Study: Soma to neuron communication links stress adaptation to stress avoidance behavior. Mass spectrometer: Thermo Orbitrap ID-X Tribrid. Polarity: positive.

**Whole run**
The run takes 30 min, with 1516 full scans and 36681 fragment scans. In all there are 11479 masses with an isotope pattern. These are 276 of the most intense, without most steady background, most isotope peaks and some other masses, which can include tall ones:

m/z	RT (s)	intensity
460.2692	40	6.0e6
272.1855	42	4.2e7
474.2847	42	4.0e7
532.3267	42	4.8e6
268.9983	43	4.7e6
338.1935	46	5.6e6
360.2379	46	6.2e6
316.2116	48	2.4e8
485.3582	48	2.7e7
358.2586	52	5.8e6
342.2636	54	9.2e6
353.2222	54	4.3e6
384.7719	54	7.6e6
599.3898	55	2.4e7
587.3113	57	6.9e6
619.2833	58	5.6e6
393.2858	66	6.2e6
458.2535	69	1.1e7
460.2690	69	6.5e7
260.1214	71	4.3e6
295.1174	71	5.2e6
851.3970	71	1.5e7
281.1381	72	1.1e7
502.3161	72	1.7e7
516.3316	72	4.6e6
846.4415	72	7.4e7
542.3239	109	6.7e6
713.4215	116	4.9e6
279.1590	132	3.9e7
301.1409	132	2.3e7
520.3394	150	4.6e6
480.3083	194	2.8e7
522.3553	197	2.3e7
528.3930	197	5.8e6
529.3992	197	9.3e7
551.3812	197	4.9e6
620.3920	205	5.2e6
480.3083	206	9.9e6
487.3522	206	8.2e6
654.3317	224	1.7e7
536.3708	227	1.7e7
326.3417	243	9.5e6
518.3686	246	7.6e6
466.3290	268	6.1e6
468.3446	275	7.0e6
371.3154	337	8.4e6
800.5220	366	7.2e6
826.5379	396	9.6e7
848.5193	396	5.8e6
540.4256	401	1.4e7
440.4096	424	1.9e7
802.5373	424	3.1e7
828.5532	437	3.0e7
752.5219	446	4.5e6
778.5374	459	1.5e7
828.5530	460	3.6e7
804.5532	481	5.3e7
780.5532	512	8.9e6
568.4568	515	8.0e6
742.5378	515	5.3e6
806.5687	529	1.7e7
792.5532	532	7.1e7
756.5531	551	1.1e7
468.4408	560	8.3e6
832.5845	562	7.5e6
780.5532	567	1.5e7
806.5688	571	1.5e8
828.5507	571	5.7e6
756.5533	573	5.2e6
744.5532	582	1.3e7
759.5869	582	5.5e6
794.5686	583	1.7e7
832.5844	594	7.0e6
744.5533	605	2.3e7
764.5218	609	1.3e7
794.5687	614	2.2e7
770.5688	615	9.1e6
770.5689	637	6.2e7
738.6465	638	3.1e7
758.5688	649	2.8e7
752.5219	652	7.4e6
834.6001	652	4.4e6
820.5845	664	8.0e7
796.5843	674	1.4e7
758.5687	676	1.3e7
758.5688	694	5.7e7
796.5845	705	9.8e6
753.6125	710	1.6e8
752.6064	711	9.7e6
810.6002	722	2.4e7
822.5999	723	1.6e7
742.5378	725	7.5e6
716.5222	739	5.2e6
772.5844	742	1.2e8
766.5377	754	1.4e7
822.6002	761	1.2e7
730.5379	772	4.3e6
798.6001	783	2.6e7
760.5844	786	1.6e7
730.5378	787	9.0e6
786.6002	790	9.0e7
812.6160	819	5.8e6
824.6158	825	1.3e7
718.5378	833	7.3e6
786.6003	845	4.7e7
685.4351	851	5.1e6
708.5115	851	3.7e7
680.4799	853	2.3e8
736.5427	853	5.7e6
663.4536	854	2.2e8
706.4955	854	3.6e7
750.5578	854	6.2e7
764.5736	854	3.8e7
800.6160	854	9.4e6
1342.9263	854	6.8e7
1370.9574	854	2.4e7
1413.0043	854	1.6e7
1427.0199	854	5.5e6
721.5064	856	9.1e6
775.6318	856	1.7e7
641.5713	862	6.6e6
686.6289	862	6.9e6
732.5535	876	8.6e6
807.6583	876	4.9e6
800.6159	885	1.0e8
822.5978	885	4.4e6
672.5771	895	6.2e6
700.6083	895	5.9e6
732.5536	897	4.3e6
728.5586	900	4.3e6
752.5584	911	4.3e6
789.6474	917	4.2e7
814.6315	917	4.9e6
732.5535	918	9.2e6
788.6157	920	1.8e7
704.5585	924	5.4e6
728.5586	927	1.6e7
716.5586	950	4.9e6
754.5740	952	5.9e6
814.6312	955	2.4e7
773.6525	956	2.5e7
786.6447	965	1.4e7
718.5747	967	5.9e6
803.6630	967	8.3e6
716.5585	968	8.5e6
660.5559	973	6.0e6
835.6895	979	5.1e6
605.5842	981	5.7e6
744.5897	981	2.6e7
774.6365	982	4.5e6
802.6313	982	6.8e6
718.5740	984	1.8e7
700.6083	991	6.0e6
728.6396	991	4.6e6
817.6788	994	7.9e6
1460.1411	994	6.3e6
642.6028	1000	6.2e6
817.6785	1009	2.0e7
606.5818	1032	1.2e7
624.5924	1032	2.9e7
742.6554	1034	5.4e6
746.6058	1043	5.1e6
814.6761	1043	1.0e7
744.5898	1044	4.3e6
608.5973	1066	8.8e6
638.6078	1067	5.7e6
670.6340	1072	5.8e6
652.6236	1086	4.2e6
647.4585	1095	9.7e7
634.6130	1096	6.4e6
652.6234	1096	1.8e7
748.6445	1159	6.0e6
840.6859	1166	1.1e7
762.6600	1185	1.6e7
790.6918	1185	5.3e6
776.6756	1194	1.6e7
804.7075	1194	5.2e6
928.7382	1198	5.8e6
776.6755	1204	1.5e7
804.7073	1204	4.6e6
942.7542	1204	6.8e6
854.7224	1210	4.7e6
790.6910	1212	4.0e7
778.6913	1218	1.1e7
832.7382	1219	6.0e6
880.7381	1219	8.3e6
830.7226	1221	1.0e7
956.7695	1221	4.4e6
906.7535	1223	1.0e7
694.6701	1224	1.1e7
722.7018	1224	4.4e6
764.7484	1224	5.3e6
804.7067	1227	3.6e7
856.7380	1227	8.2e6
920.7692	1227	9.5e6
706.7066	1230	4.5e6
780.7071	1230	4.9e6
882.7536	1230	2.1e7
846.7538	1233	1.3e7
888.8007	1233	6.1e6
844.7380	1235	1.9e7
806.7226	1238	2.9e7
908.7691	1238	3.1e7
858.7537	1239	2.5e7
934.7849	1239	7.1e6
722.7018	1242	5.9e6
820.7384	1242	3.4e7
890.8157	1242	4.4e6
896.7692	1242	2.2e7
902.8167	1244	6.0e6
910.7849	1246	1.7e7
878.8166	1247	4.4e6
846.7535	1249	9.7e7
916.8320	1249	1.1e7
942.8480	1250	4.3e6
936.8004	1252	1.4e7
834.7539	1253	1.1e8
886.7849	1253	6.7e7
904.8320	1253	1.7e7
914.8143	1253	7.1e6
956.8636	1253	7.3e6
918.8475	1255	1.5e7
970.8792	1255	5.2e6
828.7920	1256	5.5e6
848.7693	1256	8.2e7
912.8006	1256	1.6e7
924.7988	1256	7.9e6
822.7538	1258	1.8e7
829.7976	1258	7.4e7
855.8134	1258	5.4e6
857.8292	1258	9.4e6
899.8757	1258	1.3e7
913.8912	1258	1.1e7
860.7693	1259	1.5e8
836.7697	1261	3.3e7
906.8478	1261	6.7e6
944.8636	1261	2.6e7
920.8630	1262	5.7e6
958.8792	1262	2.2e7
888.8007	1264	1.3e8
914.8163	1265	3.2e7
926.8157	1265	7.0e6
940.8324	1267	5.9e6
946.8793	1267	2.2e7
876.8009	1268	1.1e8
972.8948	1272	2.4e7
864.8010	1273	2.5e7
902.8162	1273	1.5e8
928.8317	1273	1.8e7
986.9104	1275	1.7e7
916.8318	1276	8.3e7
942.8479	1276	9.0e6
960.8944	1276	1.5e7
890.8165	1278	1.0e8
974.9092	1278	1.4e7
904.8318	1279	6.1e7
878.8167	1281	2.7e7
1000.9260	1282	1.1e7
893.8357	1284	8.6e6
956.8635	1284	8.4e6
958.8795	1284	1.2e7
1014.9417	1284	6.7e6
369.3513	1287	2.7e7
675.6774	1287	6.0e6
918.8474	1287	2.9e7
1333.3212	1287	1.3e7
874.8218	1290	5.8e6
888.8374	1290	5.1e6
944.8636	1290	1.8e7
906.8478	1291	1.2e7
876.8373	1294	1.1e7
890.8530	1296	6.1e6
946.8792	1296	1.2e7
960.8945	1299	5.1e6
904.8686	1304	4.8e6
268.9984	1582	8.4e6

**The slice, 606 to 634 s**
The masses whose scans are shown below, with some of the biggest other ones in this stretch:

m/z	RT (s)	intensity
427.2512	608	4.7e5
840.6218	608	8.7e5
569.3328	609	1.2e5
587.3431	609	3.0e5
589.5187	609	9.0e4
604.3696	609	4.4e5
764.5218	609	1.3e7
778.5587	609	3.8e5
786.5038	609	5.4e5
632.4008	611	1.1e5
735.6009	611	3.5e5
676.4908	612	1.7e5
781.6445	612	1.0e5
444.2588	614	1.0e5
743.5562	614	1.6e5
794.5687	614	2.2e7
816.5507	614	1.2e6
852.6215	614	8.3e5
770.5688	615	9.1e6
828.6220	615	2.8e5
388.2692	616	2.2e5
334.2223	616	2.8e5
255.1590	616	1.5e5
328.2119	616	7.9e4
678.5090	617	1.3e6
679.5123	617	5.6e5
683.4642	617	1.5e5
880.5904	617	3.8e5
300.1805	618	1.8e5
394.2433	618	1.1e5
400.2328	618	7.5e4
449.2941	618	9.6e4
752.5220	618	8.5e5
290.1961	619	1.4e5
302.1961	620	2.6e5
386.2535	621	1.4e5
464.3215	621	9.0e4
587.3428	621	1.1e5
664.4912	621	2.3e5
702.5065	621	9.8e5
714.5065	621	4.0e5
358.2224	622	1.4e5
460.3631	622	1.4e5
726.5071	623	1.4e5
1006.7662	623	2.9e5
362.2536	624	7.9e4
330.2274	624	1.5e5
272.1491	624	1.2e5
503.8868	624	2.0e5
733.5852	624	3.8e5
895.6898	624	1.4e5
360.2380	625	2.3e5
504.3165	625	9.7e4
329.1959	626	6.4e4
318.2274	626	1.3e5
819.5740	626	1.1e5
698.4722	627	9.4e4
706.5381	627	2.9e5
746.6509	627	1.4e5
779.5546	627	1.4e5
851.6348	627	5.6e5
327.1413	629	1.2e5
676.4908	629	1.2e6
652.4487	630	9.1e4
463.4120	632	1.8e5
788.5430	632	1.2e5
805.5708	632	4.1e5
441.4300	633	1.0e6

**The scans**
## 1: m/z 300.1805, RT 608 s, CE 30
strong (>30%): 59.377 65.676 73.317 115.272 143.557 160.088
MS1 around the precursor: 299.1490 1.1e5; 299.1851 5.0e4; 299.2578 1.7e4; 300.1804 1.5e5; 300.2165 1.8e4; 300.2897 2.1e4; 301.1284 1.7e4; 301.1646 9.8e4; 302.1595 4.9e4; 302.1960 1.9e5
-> Best ion formula, uncertain: C15H26NO5+. This scan alone may not settle the call. Some main peaks are unassigned, so the spectrum may be mixed.

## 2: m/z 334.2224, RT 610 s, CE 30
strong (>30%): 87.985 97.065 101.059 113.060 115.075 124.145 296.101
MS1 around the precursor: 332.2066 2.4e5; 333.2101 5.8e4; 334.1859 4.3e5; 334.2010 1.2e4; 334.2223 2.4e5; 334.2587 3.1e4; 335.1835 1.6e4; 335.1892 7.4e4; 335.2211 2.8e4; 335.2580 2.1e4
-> Best ion formula, uncertain: C16H32NO6+. The spectrum may be mixed.
Peak assignments:
m/z 115.075 C6H11O2+
m/z 113.060 C6H9O2+
m/z 101.059 C5H9O2+
m/z 97.065 C6H9O+

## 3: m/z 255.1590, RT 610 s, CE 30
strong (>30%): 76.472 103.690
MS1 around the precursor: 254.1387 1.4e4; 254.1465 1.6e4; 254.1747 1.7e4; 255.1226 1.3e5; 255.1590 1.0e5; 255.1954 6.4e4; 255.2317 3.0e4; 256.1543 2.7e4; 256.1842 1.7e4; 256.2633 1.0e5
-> Best ion formula, uncertain: C14H23O4+. This scan alone may not settle the call. Some main peaks are unassigned, so the spectrum may be mixed. The spectrum may be mixed.

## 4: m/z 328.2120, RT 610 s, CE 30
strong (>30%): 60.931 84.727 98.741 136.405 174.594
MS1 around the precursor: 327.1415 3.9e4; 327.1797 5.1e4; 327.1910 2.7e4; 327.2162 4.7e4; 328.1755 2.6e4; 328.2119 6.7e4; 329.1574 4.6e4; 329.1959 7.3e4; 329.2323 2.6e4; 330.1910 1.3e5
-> Best ion formula, uncertain: C17H30NO5+. This ion alone may not settle the call. Some main peaks are unassigned, so the spectrum may be mixed.

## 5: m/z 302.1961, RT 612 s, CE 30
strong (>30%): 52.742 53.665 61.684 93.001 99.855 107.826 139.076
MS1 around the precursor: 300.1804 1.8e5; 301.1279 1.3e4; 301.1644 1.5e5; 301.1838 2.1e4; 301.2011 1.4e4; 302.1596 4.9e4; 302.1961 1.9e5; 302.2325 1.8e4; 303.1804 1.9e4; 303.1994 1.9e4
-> Best ion formula, uncertain: C15H28NO5+. This scan alone may not settle the call. Some main peaks are unassigned, so the spectrum may be mixed.

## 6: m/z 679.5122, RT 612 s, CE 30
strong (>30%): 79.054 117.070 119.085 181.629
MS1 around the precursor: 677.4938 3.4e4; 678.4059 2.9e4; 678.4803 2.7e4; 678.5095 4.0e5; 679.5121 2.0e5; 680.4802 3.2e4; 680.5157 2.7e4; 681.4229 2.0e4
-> Best ion formula, uncertain: C43H68NO5+.

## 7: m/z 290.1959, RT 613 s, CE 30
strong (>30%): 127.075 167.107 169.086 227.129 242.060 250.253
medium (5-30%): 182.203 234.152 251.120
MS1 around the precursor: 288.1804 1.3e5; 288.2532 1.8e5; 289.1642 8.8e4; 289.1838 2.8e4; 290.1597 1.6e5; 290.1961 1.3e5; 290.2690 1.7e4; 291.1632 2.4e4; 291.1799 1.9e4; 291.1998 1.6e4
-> Best ion formula, uncertain: C14H28NO5+. This scan alone may not settle the call. Some main peaks are unassigned, so the spectrum may be mixed. The spectrum may be mixed.

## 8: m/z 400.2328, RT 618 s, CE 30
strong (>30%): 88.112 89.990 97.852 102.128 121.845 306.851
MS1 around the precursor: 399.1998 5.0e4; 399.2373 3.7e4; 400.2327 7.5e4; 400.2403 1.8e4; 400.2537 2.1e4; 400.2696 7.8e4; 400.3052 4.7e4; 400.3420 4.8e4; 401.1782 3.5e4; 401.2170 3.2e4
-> Best ion formula, uncertain: C20H34NO7+. Some main peaks are unassigned, so the spectrum may be mixed. The spectrum may be mixed.

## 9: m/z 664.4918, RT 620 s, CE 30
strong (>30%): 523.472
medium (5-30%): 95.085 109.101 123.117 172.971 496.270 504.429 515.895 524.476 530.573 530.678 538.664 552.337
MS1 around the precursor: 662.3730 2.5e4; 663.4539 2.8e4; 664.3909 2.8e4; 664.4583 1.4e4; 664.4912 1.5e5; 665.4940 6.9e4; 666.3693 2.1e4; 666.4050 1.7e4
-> [M+H]+ of PE 30:0, C35H70NO8P (rule-based lipid annotation).
Peak assignments:
m/z 523.472 C33H63O4+
m/z 123.117 C9H15+
m/z 109.101 C8H13+
m/z 95.085 C7H11+

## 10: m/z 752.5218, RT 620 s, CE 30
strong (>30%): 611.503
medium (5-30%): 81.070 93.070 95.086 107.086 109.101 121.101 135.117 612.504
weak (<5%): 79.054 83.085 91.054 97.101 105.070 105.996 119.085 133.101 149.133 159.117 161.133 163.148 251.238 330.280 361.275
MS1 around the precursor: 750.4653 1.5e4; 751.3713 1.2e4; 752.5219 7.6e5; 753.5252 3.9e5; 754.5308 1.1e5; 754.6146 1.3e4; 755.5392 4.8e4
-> PE 37:5, C42H74NO8P, [M+H]+; phosphatidylethanolamine by its class-specific fragments.
Peak assignments:
m/z 611.503 C40H67O4+
m/z 135.117 C10H15+
m/z 133.101 C10H13+
m/z 121.101 C9H13+
m/z 119.085 C9H11+
m/z 109.101 C8H13+
m/z 107.086 C8H11+
m/z 105.070 C8H9+
m/z 95.086 C7H11+
m/z 93.070 C7H9+
m/z 91.054 C7H7+
m/z 83.085 C6H11+
m/z 81.070 C6H9+

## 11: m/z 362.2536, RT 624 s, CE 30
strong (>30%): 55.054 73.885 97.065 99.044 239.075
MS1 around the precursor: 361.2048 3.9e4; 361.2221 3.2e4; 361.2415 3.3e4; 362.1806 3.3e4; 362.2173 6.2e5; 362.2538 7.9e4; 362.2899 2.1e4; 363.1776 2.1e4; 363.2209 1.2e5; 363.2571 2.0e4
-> Ion formula C18H36NO6+; adduct and structure open.
Peak assignments:
m/z 99.044 C5H7O2+
m/z 97.065 C6H9O+
m/z 55.054 C4H7+

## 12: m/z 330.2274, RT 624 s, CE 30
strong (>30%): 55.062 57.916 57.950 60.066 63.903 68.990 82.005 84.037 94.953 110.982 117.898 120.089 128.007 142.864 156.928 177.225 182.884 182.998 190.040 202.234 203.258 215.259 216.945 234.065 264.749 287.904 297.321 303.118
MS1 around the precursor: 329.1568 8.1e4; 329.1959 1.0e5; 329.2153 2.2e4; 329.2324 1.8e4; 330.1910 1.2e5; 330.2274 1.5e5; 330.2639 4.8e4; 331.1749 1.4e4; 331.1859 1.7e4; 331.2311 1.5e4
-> Best ion formula, uncertain: C17H32NO5+. This scan alone may not settle the call. Some main peaks are unassigned, so the spectrum may be mixed. The spectrum may be mixed.

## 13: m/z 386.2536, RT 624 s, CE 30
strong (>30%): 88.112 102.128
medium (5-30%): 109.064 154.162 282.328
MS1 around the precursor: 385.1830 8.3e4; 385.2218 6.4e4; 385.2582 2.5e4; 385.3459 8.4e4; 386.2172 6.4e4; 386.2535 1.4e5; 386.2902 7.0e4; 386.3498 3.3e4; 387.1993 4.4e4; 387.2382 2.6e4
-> Best ion formula, uncertain: C20H36NO6+. This scan alone may not settle the call. The spectrum may be mixed.
Peak assignments:
m/z 109.064 C7H9O+
m/z 102.128 C6H16N+
m/z 88.112 C5H14N+

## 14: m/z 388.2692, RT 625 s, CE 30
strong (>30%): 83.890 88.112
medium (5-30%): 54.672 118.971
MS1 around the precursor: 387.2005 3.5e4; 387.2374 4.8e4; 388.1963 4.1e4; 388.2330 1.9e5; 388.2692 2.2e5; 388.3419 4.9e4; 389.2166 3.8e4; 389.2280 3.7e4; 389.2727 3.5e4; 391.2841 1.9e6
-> Best ion formula, uncertain: C20H38NO6+. This ion alone may not settle the call. The spectrum may be mixed.
Peak assignments:
m/z 88.112 C5H14N+

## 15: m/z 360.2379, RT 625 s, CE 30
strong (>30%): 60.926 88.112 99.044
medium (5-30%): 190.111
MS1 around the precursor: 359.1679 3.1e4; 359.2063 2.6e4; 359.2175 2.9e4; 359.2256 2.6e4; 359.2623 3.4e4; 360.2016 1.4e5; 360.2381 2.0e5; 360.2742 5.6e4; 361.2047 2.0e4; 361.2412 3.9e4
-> Best ion formula, uncertain: C18H34NO6+. This scan alone may not settle the call. The spectrum may be mixed.
Peak assignments:
m/z 99.044 C5H7O2+
m/z 88.112 C5H14N+

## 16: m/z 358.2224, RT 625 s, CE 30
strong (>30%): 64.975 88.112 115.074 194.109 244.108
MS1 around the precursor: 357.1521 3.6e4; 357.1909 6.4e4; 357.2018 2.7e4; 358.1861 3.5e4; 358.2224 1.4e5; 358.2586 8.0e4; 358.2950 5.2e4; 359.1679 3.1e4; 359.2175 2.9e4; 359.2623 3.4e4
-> Best ion formula, uncertain: C18H32NO6+. This ion alone may not settle the call. The spectrum may be mixed.

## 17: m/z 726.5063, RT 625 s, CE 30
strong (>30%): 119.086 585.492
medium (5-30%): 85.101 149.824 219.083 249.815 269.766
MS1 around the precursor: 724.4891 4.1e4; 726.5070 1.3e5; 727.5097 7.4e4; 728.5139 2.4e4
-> Best ion formula, uncertain: C40H73NO8P+.

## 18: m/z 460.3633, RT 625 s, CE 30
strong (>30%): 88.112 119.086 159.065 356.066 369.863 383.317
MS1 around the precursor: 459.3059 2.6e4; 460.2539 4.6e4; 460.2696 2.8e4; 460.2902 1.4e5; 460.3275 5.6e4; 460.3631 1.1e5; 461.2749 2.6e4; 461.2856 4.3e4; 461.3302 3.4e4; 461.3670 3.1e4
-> Ion formula C25H50NO6+; adduct and structure open.
Peak assignments:
m/z 159.065 C7H11O4+
m/z 119.086 C9H11+

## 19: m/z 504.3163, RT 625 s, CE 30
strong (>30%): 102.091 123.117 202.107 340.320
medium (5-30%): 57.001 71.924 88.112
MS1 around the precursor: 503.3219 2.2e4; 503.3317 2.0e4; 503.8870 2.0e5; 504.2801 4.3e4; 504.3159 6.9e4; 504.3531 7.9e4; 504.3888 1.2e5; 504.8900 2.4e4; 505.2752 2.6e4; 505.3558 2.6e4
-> Candidate ion formulas, none certain: C25H46NO9+, score 0.85. Under C25H46NO9+: assigned product ions: 340.320 C21H42NO2+, 202.107 C9H16NO4+, 123.117 C9H15+. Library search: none. The spectrum may be mixed.

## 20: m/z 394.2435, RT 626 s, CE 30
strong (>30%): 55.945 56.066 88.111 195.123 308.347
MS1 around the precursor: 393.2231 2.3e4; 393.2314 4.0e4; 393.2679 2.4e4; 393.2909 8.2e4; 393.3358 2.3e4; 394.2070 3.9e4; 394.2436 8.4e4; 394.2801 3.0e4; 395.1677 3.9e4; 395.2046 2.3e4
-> Best ion formula, uncertain: C18H36NO8+. This ion alone may not settle the call. Some main peaks are unassigned, so the spectrum may be mixed.

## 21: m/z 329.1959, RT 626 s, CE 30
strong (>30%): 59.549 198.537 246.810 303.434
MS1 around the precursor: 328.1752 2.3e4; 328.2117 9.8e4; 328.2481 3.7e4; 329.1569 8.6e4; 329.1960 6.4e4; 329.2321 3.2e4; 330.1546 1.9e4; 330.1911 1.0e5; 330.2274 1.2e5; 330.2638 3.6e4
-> Best ion formula, uncertain: C17H29O6+. This ion alone may not settle the call. Some main peaks are unassigned, so the spectrum may be mixed. The spectrum may be mixed.

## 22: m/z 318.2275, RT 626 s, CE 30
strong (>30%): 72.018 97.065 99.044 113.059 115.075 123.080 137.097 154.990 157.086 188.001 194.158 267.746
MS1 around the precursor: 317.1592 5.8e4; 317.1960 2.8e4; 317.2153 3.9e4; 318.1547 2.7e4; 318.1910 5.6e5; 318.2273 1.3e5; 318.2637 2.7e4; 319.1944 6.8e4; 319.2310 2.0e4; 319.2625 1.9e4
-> Best ion formula, uncertain: C16H32NO5+. This scan alone may not settle the call. The spectrum may be mixed.
Peak assignments:
m/z 157.086 C8H13O3+
m/z 137.097 C9H13O+
m/z 123.080 C8H11O+
m/z 115.075 C6H11O2+
m/z 113.059 C6H9O2+
m/z 99.044 C5H7O2+
m/z 97.065 C6H9O+

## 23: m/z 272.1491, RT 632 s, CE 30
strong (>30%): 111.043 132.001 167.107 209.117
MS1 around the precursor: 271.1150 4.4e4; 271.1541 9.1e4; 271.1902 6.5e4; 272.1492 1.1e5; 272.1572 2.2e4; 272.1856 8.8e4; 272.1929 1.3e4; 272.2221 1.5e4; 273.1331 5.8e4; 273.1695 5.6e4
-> Best ion formula, uncertain: C13H22NO5+. The spectrum may be mixed.
Peak assignments:
m/z 209.117 C12H17O3+ loss of CH5NO2
m/z 167.107 C10H15O2+
m/z 111.043 C6H7O2+

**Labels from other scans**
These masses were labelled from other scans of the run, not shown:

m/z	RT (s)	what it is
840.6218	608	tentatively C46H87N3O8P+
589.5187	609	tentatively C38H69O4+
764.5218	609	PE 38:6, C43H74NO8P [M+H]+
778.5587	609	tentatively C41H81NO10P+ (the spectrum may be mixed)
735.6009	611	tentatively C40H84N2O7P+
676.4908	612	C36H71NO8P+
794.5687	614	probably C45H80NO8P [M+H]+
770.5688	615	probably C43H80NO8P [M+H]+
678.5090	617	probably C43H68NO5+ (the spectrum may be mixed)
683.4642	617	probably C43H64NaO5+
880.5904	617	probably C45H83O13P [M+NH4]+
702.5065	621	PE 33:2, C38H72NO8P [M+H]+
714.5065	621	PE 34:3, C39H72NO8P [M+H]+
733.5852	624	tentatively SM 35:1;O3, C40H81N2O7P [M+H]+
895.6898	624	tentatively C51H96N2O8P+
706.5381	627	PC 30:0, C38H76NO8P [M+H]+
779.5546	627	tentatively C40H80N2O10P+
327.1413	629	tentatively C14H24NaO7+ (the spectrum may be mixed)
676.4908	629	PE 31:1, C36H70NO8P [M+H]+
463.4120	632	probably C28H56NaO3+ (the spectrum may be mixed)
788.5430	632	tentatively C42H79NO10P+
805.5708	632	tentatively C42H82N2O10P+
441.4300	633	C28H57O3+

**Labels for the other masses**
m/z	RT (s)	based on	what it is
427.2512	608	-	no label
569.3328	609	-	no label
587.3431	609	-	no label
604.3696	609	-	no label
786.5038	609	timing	probably [M+Na]+ of the molecule that gives 764.5218 (PE 38:6)
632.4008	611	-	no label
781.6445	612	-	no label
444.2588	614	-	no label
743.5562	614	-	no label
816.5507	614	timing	probably [M+Na]+ of the molecule that gives 794.5687 (C45H80NO8P)
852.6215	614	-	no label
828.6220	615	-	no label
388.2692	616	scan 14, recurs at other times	tentatively C20H38NO6+ (the spectrum may be mixed) (perhaps background, or a peak's tail)
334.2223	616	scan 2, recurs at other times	tentatively C16H32NO6+ (the spectrum may be mixed) (perhaps background, or a peak's tail)
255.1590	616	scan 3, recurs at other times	tentatively C14H23O4+ (the spectrum may be mixed) (perhaps background, or a peak's tail)
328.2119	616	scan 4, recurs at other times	tentatively C17H30NO5+ (the spectrum may be mixed) (perhaps background, or a peak's tail)
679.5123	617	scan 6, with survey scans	probably an isotope peak of 678.5090
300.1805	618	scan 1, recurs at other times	tentatively C15H26NO5+ (the spectrum may be mixed) (perhaps background, or a peak's tail)
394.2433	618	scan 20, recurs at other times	tentatively C18H36NO8+ (the spectrum may be mixed) (perhaps background, or a peak's tail)
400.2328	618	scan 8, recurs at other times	tentatively C20H34NO7+ (the spectrum may be mixed) (perhaps background, or a peak's tail)
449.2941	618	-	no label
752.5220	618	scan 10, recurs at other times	PE 37:5, C42H74NO8P [M+H]+ (perhaps background, or a peak's tail)
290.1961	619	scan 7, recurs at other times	tentatively C14H28NO5+ (the spectrum may be mixed) (perhaps background, or a peak's tail)
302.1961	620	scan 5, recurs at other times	tentatively C15H28NO5+ (the spectrum may be mixed) (perhaps background, or a peak's tail)
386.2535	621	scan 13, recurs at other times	tentatively C20H36NO6+ (the spectrum may be mixed) (perhaps background, or a peak's tail)
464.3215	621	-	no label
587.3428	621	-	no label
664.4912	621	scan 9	PE 30:0, C35H70NO8P [M+H]+
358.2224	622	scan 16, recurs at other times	tentatively C18H32NO6+ (the spectrum may be mixed) (perhaps background, or a peak's tail)
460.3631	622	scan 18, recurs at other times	C25H50NO6+ (perhaps background, or a peak's tail)
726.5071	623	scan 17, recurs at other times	tentatively C40H73NO8P+ (perhaps background, or a peak's tail)
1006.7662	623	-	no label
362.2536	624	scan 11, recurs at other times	C18H36NO6+ (perhaps background, or a peak's tail)
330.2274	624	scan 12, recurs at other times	tentatively C17H32NO5+ (the spectrum may be mixed) (perhaps background, or a peak's tail)
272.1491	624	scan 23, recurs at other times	tentatively C13H22NO5+ (the spectrum may be mixed) (perhaps background, or a peak's tail)
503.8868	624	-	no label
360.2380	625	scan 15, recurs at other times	tentatively C18H34NO6+ (the spectrum may be mixed) (perhaps background, or a peak's tail)
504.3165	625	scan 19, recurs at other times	no label (perhaps background, or a peak's tail)
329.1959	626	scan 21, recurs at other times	tentatively C17H29O6+ (the spectrum may be mixed) (perhaps background, or a peak's tail)
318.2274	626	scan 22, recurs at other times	tentatively C16H32NO5+ (the spectrum may be mixed) (perhaps background, or a peak's tail)
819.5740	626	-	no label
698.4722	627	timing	probably [M+Na]+ of the molecule that gives 676.4908 (PE 31:1)
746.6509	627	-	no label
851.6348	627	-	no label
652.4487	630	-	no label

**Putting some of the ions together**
- At 609 s, 2 masses probably come from one molecule, PE 38:6 (C43H74NO8P): 764.5218 [M+H]+ and 786.5038 [M+Na]+.
- At 614 s, 2 masses probably come from one molecule, C45H80NO8P: 794.5687 [M+H]+ and 816.5507 [M+Na]+.
- At 629 s, 2 masses probably come from one molecule, PE 31:1 (C36H70NO8P): 676.4908 [M+H]+ and 698.4722 [M+Na]+.